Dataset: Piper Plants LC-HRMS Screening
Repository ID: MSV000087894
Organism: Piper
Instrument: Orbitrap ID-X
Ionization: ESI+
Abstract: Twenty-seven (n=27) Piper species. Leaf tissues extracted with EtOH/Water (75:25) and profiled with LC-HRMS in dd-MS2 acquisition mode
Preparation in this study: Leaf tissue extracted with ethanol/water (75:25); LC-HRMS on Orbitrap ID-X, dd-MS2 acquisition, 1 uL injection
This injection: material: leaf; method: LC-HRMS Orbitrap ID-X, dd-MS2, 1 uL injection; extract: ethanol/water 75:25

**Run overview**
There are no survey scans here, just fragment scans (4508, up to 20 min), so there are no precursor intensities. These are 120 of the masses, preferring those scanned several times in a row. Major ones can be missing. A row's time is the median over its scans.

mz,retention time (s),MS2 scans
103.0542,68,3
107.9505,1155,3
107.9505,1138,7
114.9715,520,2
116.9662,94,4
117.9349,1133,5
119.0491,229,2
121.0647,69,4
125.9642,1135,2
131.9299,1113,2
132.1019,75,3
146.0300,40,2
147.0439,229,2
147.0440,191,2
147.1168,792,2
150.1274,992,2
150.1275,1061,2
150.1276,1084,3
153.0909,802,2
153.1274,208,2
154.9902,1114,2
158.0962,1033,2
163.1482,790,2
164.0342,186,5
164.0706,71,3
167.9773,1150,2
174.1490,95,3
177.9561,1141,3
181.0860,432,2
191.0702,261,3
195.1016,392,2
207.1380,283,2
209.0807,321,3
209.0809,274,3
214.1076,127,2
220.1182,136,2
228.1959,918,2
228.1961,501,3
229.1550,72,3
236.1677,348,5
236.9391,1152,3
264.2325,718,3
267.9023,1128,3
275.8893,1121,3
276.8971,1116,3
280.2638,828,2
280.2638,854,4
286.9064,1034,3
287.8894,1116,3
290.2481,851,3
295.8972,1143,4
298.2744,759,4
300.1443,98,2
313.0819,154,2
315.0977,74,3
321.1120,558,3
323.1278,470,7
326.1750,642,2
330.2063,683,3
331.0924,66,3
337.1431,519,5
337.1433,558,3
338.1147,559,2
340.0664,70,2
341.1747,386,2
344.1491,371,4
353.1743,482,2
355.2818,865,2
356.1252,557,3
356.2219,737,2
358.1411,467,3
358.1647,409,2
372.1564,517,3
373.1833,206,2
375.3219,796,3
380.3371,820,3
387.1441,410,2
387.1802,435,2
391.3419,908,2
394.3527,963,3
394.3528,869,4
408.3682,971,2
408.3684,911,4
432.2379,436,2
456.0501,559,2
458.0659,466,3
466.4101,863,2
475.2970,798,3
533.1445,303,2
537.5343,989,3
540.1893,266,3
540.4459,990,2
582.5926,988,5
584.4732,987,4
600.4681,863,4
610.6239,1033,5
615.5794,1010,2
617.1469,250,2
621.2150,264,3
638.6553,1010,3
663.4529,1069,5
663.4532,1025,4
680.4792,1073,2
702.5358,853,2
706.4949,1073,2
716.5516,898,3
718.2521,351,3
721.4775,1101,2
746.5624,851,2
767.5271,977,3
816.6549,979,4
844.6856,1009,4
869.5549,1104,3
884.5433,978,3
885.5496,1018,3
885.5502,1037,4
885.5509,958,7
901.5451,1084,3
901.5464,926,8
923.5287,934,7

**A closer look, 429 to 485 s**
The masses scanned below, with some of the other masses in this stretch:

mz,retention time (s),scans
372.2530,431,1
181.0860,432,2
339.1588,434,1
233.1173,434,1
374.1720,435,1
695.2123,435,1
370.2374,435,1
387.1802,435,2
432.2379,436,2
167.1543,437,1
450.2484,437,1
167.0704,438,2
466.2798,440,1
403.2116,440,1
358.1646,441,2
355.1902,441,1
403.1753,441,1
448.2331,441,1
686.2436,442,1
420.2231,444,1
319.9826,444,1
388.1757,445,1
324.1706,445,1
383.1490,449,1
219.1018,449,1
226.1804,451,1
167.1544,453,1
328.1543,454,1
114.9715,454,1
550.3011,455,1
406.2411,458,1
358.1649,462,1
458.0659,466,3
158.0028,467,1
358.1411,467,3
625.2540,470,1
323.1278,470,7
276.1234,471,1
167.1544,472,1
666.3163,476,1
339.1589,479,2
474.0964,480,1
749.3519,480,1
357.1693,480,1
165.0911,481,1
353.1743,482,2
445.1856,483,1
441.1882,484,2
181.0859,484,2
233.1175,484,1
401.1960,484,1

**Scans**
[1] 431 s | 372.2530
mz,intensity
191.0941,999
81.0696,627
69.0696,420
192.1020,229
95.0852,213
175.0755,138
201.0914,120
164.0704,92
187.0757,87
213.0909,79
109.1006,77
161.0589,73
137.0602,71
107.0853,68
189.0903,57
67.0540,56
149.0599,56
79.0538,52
Assigned ions: 81.0696 C6H9+, 69.0696 C5H9+. Ion formula probably C23H34NO3+. (p = 0.82)

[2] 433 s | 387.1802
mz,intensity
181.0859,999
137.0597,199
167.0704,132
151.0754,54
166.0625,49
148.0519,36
Peaks explained: 181.0859 C10H13O3+, 167.0704 C9H11O3+, 151.0754 C9H11O2+, 137.0597 C8H9O2+. Ion formula C22H27O6+; adduct and structure open. (p = 1.00)

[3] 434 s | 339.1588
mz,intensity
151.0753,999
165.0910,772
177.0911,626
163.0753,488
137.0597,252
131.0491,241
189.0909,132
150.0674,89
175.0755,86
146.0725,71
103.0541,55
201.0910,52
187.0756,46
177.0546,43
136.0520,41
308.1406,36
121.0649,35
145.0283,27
Fragments: 177.0911 C11H13O2+, 165.0910 C10H13O2+, 163.0753 C10H11O2+, 151.0753 C9H11O2+. Ion formula C21H23O4+; adduct and structure open. (p = 0.99)

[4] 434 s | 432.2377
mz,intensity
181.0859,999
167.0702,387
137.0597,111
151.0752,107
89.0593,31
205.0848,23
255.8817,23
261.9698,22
Ion formula probably C24H34NO6+. (p = 0.86)

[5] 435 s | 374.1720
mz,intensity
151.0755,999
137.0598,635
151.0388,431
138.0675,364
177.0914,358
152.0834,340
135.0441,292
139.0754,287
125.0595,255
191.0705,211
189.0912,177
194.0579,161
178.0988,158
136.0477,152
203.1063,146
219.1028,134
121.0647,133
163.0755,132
Tentative formulas, best first: C17H29NO6P+, score 0.08. By mass alone: 151.0755 C9H11O2+, 139.0754 C8H11O2+, 137.0598 C8H9O2+, 125.0595 C7H9O2+, 121.0647 C8H9O+.

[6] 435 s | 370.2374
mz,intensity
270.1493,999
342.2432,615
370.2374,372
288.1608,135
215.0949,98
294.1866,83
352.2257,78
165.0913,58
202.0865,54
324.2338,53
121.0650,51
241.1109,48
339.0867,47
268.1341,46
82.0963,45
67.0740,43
Assigned product ions: 352.2257 C23H30NO2+, 342.2432 C22H32NO2+, 270.1493 C17H20NO2+, 202.0865 C12H12NO2+, 165.0913 C10H13O2+, 121.0650 C8H9O+. Ion formula C23H32NO3+; adduct and structure open. (p = 1.00)

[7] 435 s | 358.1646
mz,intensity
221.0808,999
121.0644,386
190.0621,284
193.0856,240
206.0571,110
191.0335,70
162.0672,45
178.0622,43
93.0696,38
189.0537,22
Assigned ions: 221.0808 C12H13O4+, 193.0856 C11H13O3+, 191.0335 C10H7O4+, 121.0644 C8H9O+. Ion formula C20H24NO5+; adduct and structure open. (p = 1.00)

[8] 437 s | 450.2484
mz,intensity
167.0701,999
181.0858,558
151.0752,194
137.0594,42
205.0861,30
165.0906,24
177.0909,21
Fragment formulas: 181.0858 C10H13O3+, 167.0701 C9H11O3+, 151.0752 C9H11O2+, 137.0594 C8H9O2+. Ion formula C24H36NO7+; adduct and structure open. (p = 0.99)

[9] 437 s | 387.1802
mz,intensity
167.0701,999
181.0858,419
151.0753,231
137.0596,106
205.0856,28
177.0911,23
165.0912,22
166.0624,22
Fragment formulas: 181.0858 C10H13O3+, 167.0701 C9H11O3+, 151.0753 C9H11O2+, 137.0596 C8H9O2+. Ion formula C22H27O6+; adduct and structure open. (p = 1.00)

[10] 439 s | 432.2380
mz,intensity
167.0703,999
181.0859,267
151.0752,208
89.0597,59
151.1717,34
Assigned ions: 181.0859 C10H13O3+, 167.0703 C9H11O3+, 151.0752 C9H11O2+. Ion formula C24H34NO6+; adduct and structure open. (p = 0.96)

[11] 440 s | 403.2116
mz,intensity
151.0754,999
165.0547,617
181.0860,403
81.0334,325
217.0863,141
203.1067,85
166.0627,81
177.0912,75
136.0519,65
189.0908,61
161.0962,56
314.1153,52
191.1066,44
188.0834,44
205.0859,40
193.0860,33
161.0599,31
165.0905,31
Ion formula C23H31O6+; adduct and structure open. (p = 1.00)

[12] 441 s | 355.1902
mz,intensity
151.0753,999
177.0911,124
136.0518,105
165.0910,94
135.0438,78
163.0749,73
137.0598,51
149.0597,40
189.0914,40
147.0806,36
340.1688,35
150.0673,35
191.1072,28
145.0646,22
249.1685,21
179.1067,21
Assigned product ions: 177.0911 C11H13O2+, 165.0910 C10H13O2+, 151.0753 C9H11O2+, 135.0438 C8H7O2+. Ion formula C22H27O4+; adduct and structure open. (p = 0.99)

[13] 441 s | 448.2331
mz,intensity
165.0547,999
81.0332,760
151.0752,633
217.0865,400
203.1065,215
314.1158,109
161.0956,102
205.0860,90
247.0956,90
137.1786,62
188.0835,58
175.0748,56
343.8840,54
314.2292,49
Assigned product ions: 165.0547 C9H9O3+, 81.0332 C5H5O+. C24H34NO7+; most likely C24H30O7 as [M+NH4]+. No structure assigned. (p = 0.99)

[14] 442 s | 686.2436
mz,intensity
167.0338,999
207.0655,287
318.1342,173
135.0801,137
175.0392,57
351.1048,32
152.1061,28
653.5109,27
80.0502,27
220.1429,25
Tentative formulas, best first: C34H40NO14+, score 0.37. By mass alone: 135.0801 C9H11O+.

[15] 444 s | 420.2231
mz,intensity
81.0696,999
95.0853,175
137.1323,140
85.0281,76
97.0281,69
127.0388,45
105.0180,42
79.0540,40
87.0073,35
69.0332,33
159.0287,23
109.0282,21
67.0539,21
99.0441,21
Assigned ions: 137.1323 C10H17+, 95.0853 C7H11+, 85.0281 C4H5O2+, 81.0696 C6H9+. C19H34NO9+; most likely C19H30O9 as [M+NH4]+. No structure assigned. (p = 0.98).
Chance of each structure for C19H30O9 [M+NH4]+:
  C=CC(C)(CCC=C(C)C)OC1OC(COC(=O)CC(=O)O)C(O)C(O)C1O (44%)
  CC(C)=CCCC(C)=CCOC1OC(COC(=O)CC(=O)O)C(O)C(O)C1O (33%)
  other (23%)

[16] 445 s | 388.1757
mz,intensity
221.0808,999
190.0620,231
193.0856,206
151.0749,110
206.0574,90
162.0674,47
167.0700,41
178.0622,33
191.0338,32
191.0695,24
Assigned ions: 221.0808 C12H13O4+, 193.0856 C11H13O3+, 151.0749 C9H11O2+. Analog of n-feruloyl-3-methoxytyramine (COc1cc(C=CC(O)=NCCc2ccc(O)c(OC)c2)ccc1O); mass difference +44.0262, +C2H4O. (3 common, 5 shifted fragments) Likely C21H25NO6, observed as [M+H]+. The scaffold is a hypothesis.

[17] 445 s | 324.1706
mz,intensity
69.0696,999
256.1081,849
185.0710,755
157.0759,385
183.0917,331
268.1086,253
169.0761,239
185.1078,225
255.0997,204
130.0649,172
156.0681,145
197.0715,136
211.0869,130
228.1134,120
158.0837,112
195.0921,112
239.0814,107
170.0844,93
Fragments: 268.1086 C15H14N3O2+, 256.1081 C14H14N3O2+, 185.0710 C11H9N2O+, 183.0917 C12H11N2+, 157.0759 C10H9N2+, 69.0696 C5H9+. [M+H]+ of neoechinulin A (C19H21N3O2); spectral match. C=CC(C)(C)c1[nH]c2ccccc2c1C=C1NC(=O)C(C)NC1=O The isomer C=CC(C)(C)c1[nH]c2ccccc2c1Cc1[nH]c(=O)c(C)nc1O fits about as well. Class: Organic acids and derivatives > Carboxylic acids and derivatives.

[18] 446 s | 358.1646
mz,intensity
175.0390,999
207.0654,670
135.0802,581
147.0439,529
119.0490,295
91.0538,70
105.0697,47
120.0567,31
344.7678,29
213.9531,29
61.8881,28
Peaks explained: 207.0654 C11H11O4+, 175.0390 C10H7O3+, 147.0439 C9H7O2+, 135.0802 C9H11O+, 119.0490 C8H7O+, 91.0538 C7H7+. Ion formula C20H24NO5+; adduct and structure open. (p = 1.00)

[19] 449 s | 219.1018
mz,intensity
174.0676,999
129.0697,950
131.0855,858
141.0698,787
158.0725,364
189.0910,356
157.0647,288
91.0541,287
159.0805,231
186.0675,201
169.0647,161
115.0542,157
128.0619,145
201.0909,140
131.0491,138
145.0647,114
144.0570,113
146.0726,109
Assigned ions: 189.0910 C12H13O2+, 141.0698 C11H9+, 131.0855 C10H11+, 129.0697 C10H9+. Ion formula C13H15O3+; adduct and structure open. (p = 1.00)

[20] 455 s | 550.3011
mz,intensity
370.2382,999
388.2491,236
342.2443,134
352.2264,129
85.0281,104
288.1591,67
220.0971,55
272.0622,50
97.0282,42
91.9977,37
Fragments: 388.2491 C23H34NO4+, 370.2382 C23H32NO3+. Ion formula probably C29H44NO9+. (p = 0.84)

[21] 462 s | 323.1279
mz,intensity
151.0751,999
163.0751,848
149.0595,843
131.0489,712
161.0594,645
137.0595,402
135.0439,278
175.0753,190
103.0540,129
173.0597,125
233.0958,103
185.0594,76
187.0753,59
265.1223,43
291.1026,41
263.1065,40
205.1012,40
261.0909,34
Assigned product ions: 163.0751 C10H11O2+, 161.0594 C10H9O2+, 151.0751 C9H11O2+, 149.0595 C9H9O2+, 137.0595 C8H9O2+, 131.0489 C9H7O+. Ion formula C20H19O4+; adduct and structure open. (p = 1.00)

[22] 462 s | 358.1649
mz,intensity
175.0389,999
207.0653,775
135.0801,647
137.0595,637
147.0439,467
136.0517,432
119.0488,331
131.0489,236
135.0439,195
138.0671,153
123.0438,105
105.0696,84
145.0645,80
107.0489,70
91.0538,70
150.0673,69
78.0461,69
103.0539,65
Fragments: 207.0653 C11H11O4+, 175.0389 C10H7O3+. Ion formula C20H24NO5+; adduct and structure open. (p = 1.00)

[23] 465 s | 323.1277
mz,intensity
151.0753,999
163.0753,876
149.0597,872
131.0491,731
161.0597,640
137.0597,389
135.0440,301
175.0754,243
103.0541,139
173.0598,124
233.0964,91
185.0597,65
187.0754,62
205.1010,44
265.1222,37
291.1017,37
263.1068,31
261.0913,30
Assigned product ions: 163.0753 C10H11O2+, 161.0597 C10H9O2+, 151.0753 C9H11O2+, 149.0597 C9H9O2+, 137.0597 C8H9O2+, 131.0491 C9H7O+. Ion formula C20H19O4+; adduct and structure open. (p = 1.00)

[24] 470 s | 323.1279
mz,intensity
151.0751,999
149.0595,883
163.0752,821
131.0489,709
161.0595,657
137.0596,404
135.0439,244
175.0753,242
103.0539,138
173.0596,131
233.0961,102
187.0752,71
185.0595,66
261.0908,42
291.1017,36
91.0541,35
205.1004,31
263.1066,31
Peaks explained: 163.0752 C10H11O2+, 151.0751 C9H11O2+, 149.0595 C9H9O2+, 131.0489 C9H7O+. Ion formula C20H19O4+; adduct and structure open. (p = 1.00)

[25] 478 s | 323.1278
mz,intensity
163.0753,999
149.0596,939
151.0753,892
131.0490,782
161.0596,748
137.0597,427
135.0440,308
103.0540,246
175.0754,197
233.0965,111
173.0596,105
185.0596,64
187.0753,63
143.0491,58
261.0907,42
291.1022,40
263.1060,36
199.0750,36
Assigned ions: 163.0753 C10H11O2+, 151.0753 C9H11O2+, 149.0596 C9H9O2+, 131.0490 C9H7O+. Ion formula C20H19O4+; adduct and structure open. (p = 1.00)

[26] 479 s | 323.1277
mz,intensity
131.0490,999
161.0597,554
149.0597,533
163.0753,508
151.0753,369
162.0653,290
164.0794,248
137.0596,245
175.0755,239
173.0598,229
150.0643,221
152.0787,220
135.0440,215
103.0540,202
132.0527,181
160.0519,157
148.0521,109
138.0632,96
Fragments: 161.0597 C10H9O2+, 149.0597 C9H9O2+, 131.0490 C9H7O+. Ion formula C20H19O4+; adduct and structure open. (p = 1.00)

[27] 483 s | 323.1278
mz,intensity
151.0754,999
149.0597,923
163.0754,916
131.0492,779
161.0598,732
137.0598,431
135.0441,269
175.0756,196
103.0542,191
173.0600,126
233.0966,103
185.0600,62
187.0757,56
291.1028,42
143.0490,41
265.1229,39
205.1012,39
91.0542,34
Fragments: 163.0754 C10H11O2+, 151.0754 C9H11O2+, 149.0597 C9H9O2+. Ion formula C20H19O4+; adduct and structure open. (p = 1.00)

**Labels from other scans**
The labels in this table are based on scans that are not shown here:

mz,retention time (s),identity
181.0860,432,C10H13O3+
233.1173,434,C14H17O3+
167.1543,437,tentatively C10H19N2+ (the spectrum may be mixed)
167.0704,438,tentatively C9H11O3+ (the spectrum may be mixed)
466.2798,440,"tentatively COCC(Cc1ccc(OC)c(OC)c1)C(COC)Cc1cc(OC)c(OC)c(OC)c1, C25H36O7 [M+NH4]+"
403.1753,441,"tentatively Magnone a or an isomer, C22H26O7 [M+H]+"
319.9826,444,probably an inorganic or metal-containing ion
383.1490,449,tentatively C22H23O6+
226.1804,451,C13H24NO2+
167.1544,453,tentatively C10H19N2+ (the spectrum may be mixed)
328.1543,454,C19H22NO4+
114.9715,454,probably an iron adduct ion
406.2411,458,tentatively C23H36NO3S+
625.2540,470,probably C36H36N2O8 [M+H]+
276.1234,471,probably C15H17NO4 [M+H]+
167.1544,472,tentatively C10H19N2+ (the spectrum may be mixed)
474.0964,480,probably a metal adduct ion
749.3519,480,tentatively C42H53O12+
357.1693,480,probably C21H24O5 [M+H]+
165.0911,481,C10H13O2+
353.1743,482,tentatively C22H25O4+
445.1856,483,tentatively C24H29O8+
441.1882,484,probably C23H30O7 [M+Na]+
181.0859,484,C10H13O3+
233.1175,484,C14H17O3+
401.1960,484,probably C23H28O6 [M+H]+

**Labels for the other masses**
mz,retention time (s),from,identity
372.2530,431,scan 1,tentatively C23H34NO3+
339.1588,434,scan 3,C21H23O4+
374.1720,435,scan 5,unlabelled
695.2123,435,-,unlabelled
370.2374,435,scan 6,C23H32NO3+
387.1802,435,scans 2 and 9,C22H27O6+
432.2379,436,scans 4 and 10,tentatively C24H34NO6+
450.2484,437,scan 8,C24H36NO7+
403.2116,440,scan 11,C23H31O6+
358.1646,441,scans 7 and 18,C20H24NO5+
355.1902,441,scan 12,C22H27O4+
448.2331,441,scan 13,probably C24H30O7 [M+NH4]+
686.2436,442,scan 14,unlabelled
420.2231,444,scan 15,probably C19H30O9 [M+NH4]+
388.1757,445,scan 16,probably C21H25NO6 [M+H]+
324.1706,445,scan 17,"putatively neoechinulin A or an isomer, C19H21N3O2 [M+H]+"
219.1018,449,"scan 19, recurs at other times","C13H15O3+ (perhaps background, or a peak's tail)"
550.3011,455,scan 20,tentatively C29H44NO9+
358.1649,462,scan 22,C20H24NO5+
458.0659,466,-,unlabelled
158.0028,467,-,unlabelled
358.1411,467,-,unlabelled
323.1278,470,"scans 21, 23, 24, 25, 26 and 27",C20H19O4+
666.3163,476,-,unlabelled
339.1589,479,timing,probably [M+H-H2O]+ of the molecule that gives 357.1693 (C21H24O5)

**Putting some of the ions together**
- At 480 s, 2 masses probably come from one molecule, C21H24O5: 357.1693 [M+H]+ and 339.1589 [M+H-H2O]+.